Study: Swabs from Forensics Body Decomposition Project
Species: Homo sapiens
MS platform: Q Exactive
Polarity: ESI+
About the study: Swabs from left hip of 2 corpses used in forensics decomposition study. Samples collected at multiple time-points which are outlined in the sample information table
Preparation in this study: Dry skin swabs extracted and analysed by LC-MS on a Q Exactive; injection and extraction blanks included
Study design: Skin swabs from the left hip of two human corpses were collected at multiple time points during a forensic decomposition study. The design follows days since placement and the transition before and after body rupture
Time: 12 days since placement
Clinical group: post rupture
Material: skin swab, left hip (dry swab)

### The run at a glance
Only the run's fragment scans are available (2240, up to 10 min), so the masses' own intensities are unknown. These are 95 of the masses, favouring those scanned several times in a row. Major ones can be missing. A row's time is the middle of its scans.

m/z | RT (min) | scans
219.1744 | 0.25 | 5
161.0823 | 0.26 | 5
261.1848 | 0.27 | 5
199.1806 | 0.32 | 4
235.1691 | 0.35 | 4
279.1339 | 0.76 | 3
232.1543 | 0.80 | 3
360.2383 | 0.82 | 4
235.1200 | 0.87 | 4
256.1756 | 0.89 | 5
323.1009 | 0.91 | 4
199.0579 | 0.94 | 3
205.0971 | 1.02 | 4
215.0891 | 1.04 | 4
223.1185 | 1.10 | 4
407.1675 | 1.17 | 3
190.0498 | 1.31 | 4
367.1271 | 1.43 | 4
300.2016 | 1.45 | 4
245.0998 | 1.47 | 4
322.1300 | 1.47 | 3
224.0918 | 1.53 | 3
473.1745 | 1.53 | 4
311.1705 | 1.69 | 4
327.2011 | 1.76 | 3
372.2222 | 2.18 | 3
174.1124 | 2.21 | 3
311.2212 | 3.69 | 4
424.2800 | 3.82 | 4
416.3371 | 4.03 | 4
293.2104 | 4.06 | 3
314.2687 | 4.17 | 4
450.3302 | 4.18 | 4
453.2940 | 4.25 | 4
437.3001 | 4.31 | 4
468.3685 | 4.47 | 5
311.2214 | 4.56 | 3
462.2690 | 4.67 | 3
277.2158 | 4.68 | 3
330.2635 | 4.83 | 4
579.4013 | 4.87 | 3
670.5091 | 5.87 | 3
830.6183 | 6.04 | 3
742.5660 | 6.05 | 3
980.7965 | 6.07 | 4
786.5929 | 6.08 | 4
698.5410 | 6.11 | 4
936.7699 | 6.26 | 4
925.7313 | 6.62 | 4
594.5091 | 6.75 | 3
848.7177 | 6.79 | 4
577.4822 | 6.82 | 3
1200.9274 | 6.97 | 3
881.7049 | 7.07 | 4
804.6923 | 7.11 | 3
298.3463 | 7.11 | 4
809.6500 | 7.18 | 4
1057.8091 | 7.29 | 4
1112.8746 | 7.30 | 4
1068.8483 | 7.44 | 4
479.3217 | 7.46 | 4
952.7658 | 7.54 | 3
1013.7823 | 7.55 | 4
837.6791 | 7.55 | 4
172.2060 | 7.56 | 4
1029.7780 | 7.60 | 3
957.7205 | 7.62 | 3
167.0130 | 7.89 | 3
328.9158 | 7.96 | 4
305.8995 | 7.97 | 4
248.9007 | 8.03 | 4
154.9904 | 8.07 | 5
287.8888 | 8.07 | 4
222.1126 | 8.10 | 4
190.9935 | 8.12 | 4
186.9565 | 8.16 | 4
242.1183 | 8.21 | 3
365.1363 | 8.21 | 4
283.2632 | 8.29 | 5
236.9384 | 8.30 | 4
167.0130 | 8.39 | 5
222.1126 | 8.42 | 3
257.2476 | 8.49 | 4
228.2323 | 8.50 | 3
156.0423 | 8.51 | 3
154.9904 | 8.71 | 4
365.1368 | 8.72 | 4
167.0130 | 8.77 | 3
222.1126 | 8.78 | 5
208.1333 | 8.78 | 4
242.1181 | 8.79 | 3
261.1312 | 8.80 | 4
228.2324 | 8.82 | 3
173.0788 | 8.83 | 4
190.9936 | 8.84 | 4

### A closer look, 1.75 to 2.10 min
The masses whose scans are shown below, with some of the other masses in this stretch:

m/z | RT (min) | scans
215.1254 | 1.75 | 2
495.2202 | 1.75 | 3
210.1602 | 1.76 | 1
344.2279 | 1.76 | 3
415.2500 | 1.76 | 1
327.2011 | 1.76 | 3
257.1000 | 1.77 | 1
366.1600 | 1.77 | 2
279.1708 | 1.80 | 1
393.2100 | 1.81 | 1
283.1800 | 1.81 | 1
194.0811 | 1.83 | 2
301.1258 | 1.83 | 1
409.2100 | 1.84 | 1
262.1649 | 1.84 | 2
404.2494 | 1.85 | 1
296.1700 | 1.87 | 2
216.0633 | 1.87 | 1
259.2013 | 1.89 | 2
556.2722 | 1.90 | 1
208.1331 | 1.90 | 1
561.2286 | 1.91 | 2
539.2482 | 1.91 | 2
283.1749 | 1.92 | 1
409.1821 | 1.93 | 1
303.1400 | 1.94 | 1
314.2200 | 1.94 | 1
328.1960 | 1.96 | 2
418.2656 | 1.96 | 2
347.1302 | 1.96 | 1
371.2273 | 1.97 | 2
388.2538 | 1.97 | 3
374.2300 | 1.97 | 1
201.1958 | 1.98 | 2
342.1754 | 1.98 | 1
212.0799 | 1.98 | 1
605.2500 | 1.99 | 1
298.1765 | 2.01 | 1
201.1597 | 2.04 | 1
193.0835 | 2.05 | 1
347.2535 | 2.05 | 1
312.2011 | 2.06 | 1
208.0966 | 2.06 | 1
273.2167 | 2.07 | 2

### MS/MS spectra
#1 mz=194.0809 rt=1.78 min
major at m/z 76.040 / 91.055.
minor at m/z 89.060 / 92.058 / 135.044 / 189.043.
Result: Putatively Phenylacetylglycine (C10H11NO3, [M+H]+): c1cccc(CC(O)=NCC(=O)O)c1. (Carboxylic acids and derivatives).
Peaks: m/z 76.040 C2H6NO2+ loss of C8H6O; m/z 91.055 C7H7+ benzyl/tropylium

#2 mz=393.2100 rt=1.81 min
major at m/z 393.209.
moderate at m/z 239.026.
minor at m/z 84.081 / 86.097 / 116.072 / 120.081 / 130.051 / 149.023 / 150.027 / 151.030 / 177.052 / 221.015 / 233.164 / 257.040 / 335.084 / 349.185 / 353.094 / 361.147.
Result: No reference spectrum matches. Formula: undetermined. Low-mass fragments fit 120.081 C8H10N+, 86.097 C5H12N+, 84.081 C5H10N+.

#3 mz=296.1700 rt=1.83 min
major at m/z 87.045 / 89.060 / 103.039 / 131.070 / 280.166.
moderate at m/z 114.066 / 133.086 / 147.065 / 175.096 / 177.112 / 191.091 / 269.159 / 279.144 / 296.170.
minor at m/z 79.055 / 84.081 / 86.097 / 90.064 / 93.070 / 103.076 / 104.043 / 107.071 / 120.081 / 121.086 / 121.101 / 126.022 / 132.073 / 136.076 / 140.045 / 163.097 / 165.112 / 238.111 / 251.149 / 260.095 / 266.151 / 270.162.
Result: Tentatively 1,4,7,10,13,16-hexaoxacyclooctadecan-2-one, O=C1COCCOCCOCCOCCOCCO1 (C12H22O7, [M+NH4]+). Estimated probability 0.63.
Peaks: m/z 79.055 C6H7+; m/z 87.045 C4H7O2+; m/z 89.060 C4H9O2+; m/z 103.039 C4H7O3+ loss of C8H19NO4; m/z 103.076 C5H11O2+ loss of C7H15NO5; m/z 131.070 C6H11O3+ loss of C6H15NO4; m/z 147.065 C6H11O4+ loss of C6H15NO3; m/z 163.097 C7H15O4+ loss of C5H11NO3; m/z 175.096 C8H15O4+ loss of C4H11NO3; m/z 177.112 C8H17O4+ loss of C4H9NO3; m/z 191.091 C8H15O5+ loss of C4H11NO2; m/z 251.149 C11H23O6+ loss of CH3NO; m/z 269.159 C11H25O7+ loss of HCN; m/z 279.144 C12H23O7+ loss of NH3; m/z 296.170 C12H26NO7+ precursor
Chance of each structure for C12H22O7 [M+NH4]+: 1,4,7,10,13,16-hexaoxacyclooctadecan-2-one, O=C1COCCOCCOCCOCCOCCO1 63%; other 37%

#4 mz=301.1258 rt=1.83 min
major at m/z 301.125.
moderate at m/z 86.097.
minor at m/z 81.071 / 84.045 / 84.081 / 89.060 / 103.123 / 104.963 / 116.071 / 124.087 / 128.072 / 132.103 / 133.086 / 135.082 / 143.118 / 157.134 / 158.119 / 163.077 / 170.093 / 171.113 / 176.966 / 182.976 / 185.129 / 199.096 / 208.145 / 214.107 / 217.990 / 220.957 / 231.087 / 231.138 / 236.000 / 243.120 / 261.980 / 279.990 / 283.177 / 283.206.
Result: Appears at about the same time as scan 3, and together they fit one molecule, C12H22O7, as [M+NH4]+ there and [M+Na]+ here. Without that clue: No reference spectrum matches. Formula: undetermined. Low-mass fragments fit 124.087 C6H10N3+, 116.071 C5H10NO2+, 103.123 C5H15N2+, 89.060 C4H9O2+, 86.097 C5H12N+, 84.081 C5H10N+, 84.045 C4H6NO+.

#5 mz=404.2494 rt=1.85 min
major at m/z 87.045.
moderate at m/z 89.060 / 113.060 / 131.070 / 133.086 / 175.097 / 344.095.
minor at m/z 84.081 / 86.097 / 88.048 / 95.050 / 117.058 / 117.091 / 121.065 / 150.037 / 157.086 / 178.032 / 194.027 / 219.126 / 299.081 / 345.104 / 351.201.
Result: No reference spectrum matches. Formula: undetermined. Low-mass fragments fit 89.060 C4H9O2+, 87.045 C4H7O2+, 86.097 C5H12N+, 84.081 C5H10N+.

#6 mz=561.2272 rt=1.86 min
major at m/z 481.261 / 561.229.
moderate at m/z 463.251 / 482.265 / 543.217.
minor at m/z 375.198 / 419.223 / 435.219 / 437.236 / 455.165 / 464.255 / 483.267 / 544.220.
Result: Ion C20H43NaO14P+, likely [M+Na]+ of C20H43O14P; structure open. Estimated probability 0.81.
Peaks: m/z 375.198 C16H32NaO8+ loss of C4H11O6P; m/z 419.223 C18H36NaO9+ loss of C2H7O5P; m/z 437.236 C18H38NaO10+ loss of C2H5O4P; m/z 463.251 C20H40NaO10+ loss of H3PO4; m/z 481.261 C20H42NaO11+ loss of HPO3; m/z 543.217 C20H41NaO13P+ loss of H2O; m/z 561.229 C20H43NaO14P+ precursor
Chance of each structure for C20H43O14P [M+Na]+: O=P(O)(O)OCCOCCOCCOCCOCCOCCOCCOCCOCCOCCO (in silico) 16%; other 84%

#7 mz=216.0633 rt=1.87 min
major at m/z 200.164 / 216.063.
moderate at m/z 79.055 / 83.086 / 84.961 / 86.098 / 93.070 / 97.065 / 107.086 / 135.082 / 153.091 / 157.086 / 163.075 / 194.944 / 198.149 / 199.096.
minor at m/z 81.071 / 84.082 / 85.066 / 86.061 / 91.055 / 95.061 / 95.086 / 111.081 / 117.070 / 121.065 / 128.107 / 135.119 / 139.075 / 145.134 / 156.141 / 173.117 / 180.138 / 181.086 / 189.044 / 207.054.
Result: Elutes with scan 1, and the two masses fit one molecule, C10H11NO3, as [M+H]+ there and [M+Na]+ here. So this ion is probably C10H11NNaO3+.

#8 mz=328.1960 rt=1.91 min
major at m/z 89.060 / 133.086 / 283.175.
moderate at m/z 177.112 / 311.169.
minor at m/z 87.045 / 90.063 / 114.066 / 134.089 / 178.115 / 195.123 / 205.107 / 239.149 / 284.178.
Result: [M+NH4]+ of C13H26O8, probably O=COCCOCCOCCOCCOCCOCCO. Estimated probability 0.74. Class: Carboxylic acids and derivatives.
Peaks: m/z 89.060 C4H9O2+ (*CCOCCO); m/z 177.112 C8H17O4+ (*CCOCCOCCOCCO); m/z 195.123 C8H19O5+ loss of C5H11NO3; m/z 239.149 C10H23O6+ loss of C3H7NO2; m/z 283.175 C12H27O7+ loss of CH3NO; m/z 311.169 C13H27O8+ loss of NH3
Chance of each structure for C13H26O8 [M+NH4]+: O=COCCOCCOCCOCCOCCOCCO 74%; other 26%

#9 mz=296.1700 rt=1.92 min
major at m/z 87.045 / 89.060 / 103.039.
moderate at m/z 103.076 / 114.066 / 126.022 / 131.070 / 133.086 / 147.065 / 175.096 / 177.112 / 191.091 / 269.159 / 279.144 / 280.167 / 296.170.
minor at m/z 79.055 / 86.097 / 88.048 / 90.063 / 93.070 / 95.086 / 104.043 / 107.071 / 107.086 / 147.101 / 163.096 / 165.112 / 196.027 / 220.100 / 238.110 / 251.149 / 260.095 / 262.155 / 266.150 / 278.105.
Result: Tentatively 1,4,7,10,13,16-hexaoxacyclooctadecan-2-one, O=C1COCCOCCOCCOCCOCCO1 (C12H22O7, [M+NH4]+). Estimated probability 0.63.
Peaks: m/z 87.045 C4H7O2+; m/z 89.060 C4H9O2+; m/z 103.039 C4H7O3+ loss of C8H19NO4; m/z 103.076 C5H11O2+ loss of C7H15NO5; m/z 131.070 C6H11O3+ loss of C6H15NO4; m/z 147.065 C6H11O4+ loss of C6H15NO3; m/z 163.096 C7H15O4+ loss of C5H11NO3; m/z 175.096 C8H15O4+ loss of C4H11NO3; m/z 177.112 C8H17O4+ loss of C4H9NO3; m/z 191.091 C8H15O5+ loss of C4H11NO2; m/z 251.149 C11H23O6+ loss of CH3NO; m/z 269.159 C11H25O7+ loss of HCN; m/z 279.144 C12H23O7+ loss of NH3; m/z 296.170 C12H26NO7+ precursor
Chance of each structure for C12H22O7 [M+NH4]+: 1,4,7,10,13,16-hexaoxacyclooctadecan-2-one, O=C1COCCOCCOCCOCCOCCO1 63%; other 37%

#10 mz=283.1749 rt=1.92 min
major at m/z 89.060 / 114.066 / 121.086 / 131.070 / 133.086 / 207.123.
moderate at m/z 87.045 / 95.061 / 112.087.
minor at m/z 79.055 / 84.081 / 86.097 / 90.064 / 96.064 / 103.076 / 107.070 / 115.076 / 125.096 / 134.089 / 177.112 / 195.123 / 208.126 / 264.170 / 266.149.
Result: Tentatively Hexaethylene glycol, OCCOCCOCCOCCOCCOCCO (C12H26O7, [M+H]+). Estimated probability 0.58. Class: Organooxygen compounds.
Peaks: m/z 87.045 C4H7O2+; m/z 89.060 C4H9O2+ loss of C8H18O5; m/z 103.076 C5H11O2+ loss of C7H16O5; m/z 115.076 C6H11O2+; m/z 121.086 C5H13O3+ loss of C7H14O4; m/z 131.070 C6H11O3+; m/z 177.112 C8H17O4+ loss of C4H10O3; m/z 207.123 C9H19O5+ loss of C3H8O2
Chance of each structure for C12H26O7 [M+H]+: Hexaethylene glycol, OCCOCCOCCOCCOCCOCCO 58%; other 42%

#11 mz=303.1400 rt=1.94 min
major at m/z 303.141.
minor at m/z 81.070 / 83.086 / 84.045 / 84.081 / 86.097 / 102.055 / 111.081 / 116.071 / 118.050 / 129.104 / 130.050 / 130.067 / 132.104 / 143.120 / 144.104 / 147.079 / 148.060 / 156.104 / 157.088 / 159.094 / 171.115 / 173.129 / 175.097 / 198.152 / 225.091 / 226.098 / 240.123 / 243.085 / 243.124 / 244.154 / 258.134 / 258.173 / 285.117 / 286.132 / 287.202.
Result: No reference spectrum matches. Formula: undetermined. Low-mass fragments fit 102.055 C4H8NO2+, 86.097 C5H12N+, 84.081 C5H10N+, 84.045 C4H6NO+, 83.086 C6H11+, 81.070 C6H9+.

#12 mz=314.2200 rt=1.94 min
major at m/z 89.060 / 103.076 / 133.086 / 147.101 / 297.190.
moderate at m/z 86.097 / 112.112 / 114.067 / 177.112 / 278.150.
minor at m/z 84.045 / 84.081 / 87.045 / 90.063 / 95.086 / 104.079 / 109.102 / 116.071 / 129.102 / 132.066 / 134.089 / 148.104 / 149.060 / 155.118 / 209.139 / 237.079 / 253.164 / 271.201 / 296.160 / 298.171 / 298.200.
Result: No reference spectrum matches. Formula: undetermined. Low-mass fragments fit 112.112 C7H14N+, 89.060 C4H9O2+, 86.097 C5H12N+, 84.081 C5H10N+.

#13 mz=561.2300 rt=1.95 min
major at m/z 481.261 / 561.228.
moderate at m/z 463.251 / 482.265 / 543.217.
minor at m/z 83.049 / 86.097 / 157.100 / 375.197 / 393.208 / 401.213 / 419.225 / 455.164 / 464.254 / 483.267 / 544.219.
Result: Ion C20H43NaO14P+, likely [M+Na]+ of C20H43O14P; structure open. Estimated probability 0.81.
Peaks: m/z 419.225 C18H36NaO9+ loss of C2H7O5P; m/z 463.251 C20H40NaO10+ loss of H3PO4; m/z 481.261 C20H42NaO11+ loss of HPO3; m/z 543.217 C20H41NaO13P+ loss of H2O; m/z 561.228 C20H43NaO14P+ precursor
Chance of each structure for C20H43O14P [M+Na]+: O=P(O)(O)OCCOCCOCCOCCOCCOCCOCCOCCOCCOCCO (in silico) 16%; other 84%

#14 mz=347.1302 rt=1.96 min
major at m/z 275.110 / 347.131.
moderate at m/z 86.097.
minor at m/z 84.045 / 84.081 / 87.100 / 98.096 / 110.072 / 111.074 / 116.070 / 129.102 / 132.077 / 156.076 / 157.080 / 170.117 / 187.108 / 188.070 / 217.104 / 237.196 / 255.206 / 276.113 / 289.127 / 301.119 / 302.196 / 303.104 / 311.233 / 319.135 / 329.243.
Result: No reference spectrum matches. Formula: undetermined. Low-mass fragments fit 86.097 C5H12N+, 84.081 C5H10N+.

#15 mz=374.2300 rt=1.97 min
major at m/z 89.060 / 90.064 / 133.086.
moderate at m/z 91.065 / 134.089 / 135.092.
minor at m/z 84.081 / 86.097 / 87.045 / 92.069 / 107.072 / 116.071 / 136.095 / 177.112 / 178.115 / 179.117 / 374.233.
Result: Best ion formula, uncertain: C15H34NO9+. The selected precursor is its M+2 isotope peak. Estimated probability 0.60.

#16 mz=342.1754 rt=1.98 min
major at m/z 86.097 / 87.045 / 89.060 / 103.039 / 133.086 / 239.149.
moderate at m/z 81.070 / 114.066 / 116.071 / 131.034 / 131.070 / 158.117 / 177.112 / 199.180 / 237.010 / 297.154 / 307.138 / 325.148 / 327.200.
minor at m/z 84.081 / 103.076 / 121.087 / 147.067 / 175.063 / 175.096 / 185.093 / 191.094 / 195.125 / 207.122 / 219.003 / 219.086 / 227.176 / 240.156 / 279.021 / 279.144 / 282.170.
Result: Ion formula C13H28NO9+; adduct and structure open. This scan alone may not settle the call. Estimated probability 0.95.
Peaks: m/z 81.070 C6H9+; m/z 87.045 C4H7O2+; m/z 89.060 C4H9O2+; m/z 103.039 C4H7O3+; m/z 103.076 C5H11O2+; m/z 131.034 C5H7O4+; m/z 131.070 C6H11O3+; m/z 158.117 C8H16NO2+ loss of C5H12O7; m/z 175.096 C8H15O4+ loss of C5H13NO5; m/z 177.112 C8H17O4+ loss of C5H11NO5; m/z 207.122 C9H19O5+ loss of C4H9NO4; m/z 239.149 C10H23O6+ loss of C3H5NO3; m/z 279.144 C12H23O7+ loss of CH5NO2; m/z 297.154 C12H25O8+ loss of CH3NO; m/z 307.138 C13H23O8+ loss of H2O + NH3; m/z 325.148 C13H25O9+ loss of NH3

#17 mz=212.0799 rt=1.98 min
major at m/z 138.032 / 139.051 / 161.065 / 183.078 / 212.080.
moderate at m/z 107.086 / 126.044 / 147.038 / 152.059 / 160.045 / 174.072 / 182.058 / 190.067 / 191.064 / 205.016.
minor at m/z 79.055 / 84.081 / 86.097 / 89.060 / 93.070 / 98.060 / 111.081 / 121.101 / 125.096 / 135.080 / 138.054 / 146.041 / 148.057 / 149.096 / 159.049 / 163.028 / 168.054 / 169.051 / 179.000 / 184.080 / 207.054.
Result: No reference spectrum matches. Formula: undetermined. Precursor loses C2H4O2 to 152.059. Low-mass fragments fit 107.086 C8H11+, 93.070 C7H9+, 89.060 C4H9O2+.

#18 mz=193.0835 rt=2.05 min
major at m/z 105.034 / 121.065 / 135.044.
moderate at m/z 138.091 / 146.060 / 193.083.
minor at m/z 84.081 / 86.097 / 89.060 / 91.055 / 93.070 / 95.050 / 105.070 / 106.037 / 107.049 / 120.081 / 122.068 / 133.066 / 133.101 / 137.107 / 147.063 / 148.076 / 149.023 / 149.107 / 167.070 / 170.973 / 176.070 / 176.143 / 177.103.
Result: Best ion formula, uncertain: C9H14NaO3+. Estimated probability 0.63.
Peaks: m/z 89.060 C4H9O2+ loss of C5H5NaO; m/z 91.055 C7H7+; m/z 105.034 C7H5O+; m/z 121.065 C8H9O+; m/z 193.083 C9H14NaO3+ precursor

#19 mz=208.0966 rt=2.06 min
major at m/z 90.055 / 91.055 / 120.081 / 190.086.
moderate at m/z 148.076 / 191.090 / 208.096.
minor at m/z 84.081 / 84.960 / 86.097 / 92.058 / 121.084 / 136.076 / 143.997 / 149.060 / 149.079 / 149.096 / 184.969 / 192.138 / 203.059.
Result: [M+H]+ of C11H13NO3, probably phenylacetyl-beta-alanine, O=C(O)CCNC(=O)Cc1ccccc1. Estimated probability 0.74. Class: Carboxylic acids and derivatives.
Peaks: m/z 90.055 C3H8NO2+ loss of C8H6O; m/z 91.055 C7H7+ benzyl/tropylium; m/z 120.081 C8H10N+ loss of C3H4O3; m/z 136.076 C8H10NO+ (*NC(=O)Cc1ccccc1); m/z 148.076 C9H10NO+ (*CNC(=O)Cc1ccccc1); m/z 190.086 C11H12NO2+ loss of H2O; m/z 208.096 C11H14NO3+ precursor
Chance of each structure for C11H13NO3 [M+H]+: phenylacetyl-beta-alanine, O=C(O)CCNC(=O)Cc1ccccc1 74%; other 26%

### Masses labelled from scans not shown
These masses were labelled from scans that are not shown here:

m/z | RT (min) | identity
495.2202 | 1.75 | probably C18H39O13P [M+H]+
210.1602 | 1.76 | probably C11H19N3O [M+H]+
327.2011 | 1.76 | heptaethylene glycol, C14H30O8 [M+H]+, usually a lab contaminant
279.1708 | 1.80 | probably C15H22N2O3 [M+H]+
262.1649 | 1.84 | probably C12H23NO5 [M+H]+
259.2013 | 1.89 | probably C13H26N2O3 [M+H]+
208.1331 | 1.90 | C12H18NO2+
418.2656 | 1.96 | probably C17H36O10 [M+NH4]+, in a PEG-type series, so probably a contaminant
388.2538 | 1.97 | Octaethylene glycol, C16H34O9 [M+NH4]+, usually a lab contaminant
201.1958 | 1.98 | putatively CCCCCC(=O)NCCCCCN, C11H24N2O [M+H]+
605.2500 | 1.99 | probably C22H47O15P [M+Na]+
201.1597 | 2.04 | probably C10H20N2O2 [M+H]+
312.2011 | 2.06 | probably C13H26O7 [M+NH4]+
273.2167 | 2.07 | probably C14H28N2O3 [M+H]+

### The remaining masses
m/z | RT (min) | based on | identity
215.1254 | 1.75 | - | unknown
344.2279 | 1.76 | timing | probably [M+NH4]+ of the molecule that gives 327.2011 (heptaethylene glycol), usually a lab contaminant
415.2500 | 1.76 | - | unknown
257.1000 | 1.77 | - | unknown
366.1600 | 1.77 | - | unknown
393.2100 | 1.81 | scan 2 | unknown
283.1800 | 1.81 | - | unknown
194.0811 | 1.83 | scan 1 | putatively Phenylacetylglycine, C10H11NO3 [M+H]+
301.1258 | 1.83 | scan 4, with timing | probably [M+Na]+ of the molecule that gives 296.1700 (tentatively 1,4,7,10,13,16-hexaoxacyclooctadecan-2-one), usually a lab contaminant
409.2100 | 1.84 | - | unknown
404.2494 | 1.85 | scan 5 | unknown
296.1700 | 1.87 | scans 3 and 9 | tentatively 1,4,7,10,13,16-hexaoxacyclooctadecan-2-one, C12H22O7 [M+NH4]+, usually a lab contaminant
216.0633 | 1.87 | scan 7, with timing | probably [M+Na]+ of the molecule that gives 194.0811 (putatively Phenylacetylglycine)
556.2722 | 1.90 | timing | probably [M+NH4]+ of the molecule that gives 561.2286 (C20H43O14P)
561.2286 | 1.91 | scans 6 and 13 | probably C20H43O14P [M+Na]+
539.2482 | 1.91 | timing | probably [M+H]+ of the molecule that gives 561.2286 (C20H43O14P)
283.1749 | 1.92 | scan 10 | tentatively Hexaethylene glycol, C12H26O7 [M+H]+, usually a lab contaminant
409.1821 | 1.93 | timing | probably [M+K]+ of the molecule that gives 388.2538 (Octaethylene glycol), usually a lab contaminant
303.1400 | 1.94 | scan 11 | unknown
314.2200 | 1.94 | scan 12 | unknown
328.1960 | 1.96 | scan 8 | likely O=COCCOCCOCCOCCOCCOCCO, C13H26O8 [M+NH4]+, usually a lab contaminant
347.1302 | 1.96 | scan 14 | unknown
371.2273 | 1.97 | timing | probably [M+H]+ of the molecule that gives 388.2538 (Octaethylene glycol), usually a lab contaminant
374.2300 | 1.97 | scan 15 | perhaps an isotope peak of C15H34NO9+
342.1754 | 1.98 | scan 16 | probably C13H28NO9+
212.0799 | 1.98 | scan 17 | unknown
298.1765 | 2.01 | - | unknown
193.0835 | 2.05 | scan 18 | tentatively C9H14NaO3+
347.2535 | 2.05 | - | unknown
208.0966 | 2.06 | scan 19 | likely phenylacetyl-beta-alanine, C11H13NO3 [M+H]+

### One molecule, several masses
- At 1.76 min, 2 masses probably come from one molecule, heptaethylene glycol (C14H30O8), usually a lab contaminant: 327.2011 [M+H]+ and 344.2279 [M+NH4]+.
- At 1.83 min, 2 masses probably come from one molecule, putatively Phenylacetylglycine (C10H11NO3): 194.0811 [M+H]+ and 216.0633 [M+Na]+.
- At 1.87 min, 2 masses probably come from one molecule, tentatively 1,4,7,10,13,16-hexaoxacyclooctadecan-2-one (C12H22O7), usually a lab contaminant: 296.1700 [M+NH4]+ and 301.1258 [M+Na]+.
- At 1.91 min, 3 masses probably come from one molecule, C20H43O14P: 561.2286 [M+Na]+, 539.2482 [M+H]+ and 556.2722 [M+NH4]+.
- At 1.97 min, 3 masses probably come from one molecule, Octaethylene glycol (C16H34O9), usually a lab contaminant: 388.2538 [M+NH4]+, 371.2273 [M+H]+ and 409.1821 [M+K]+.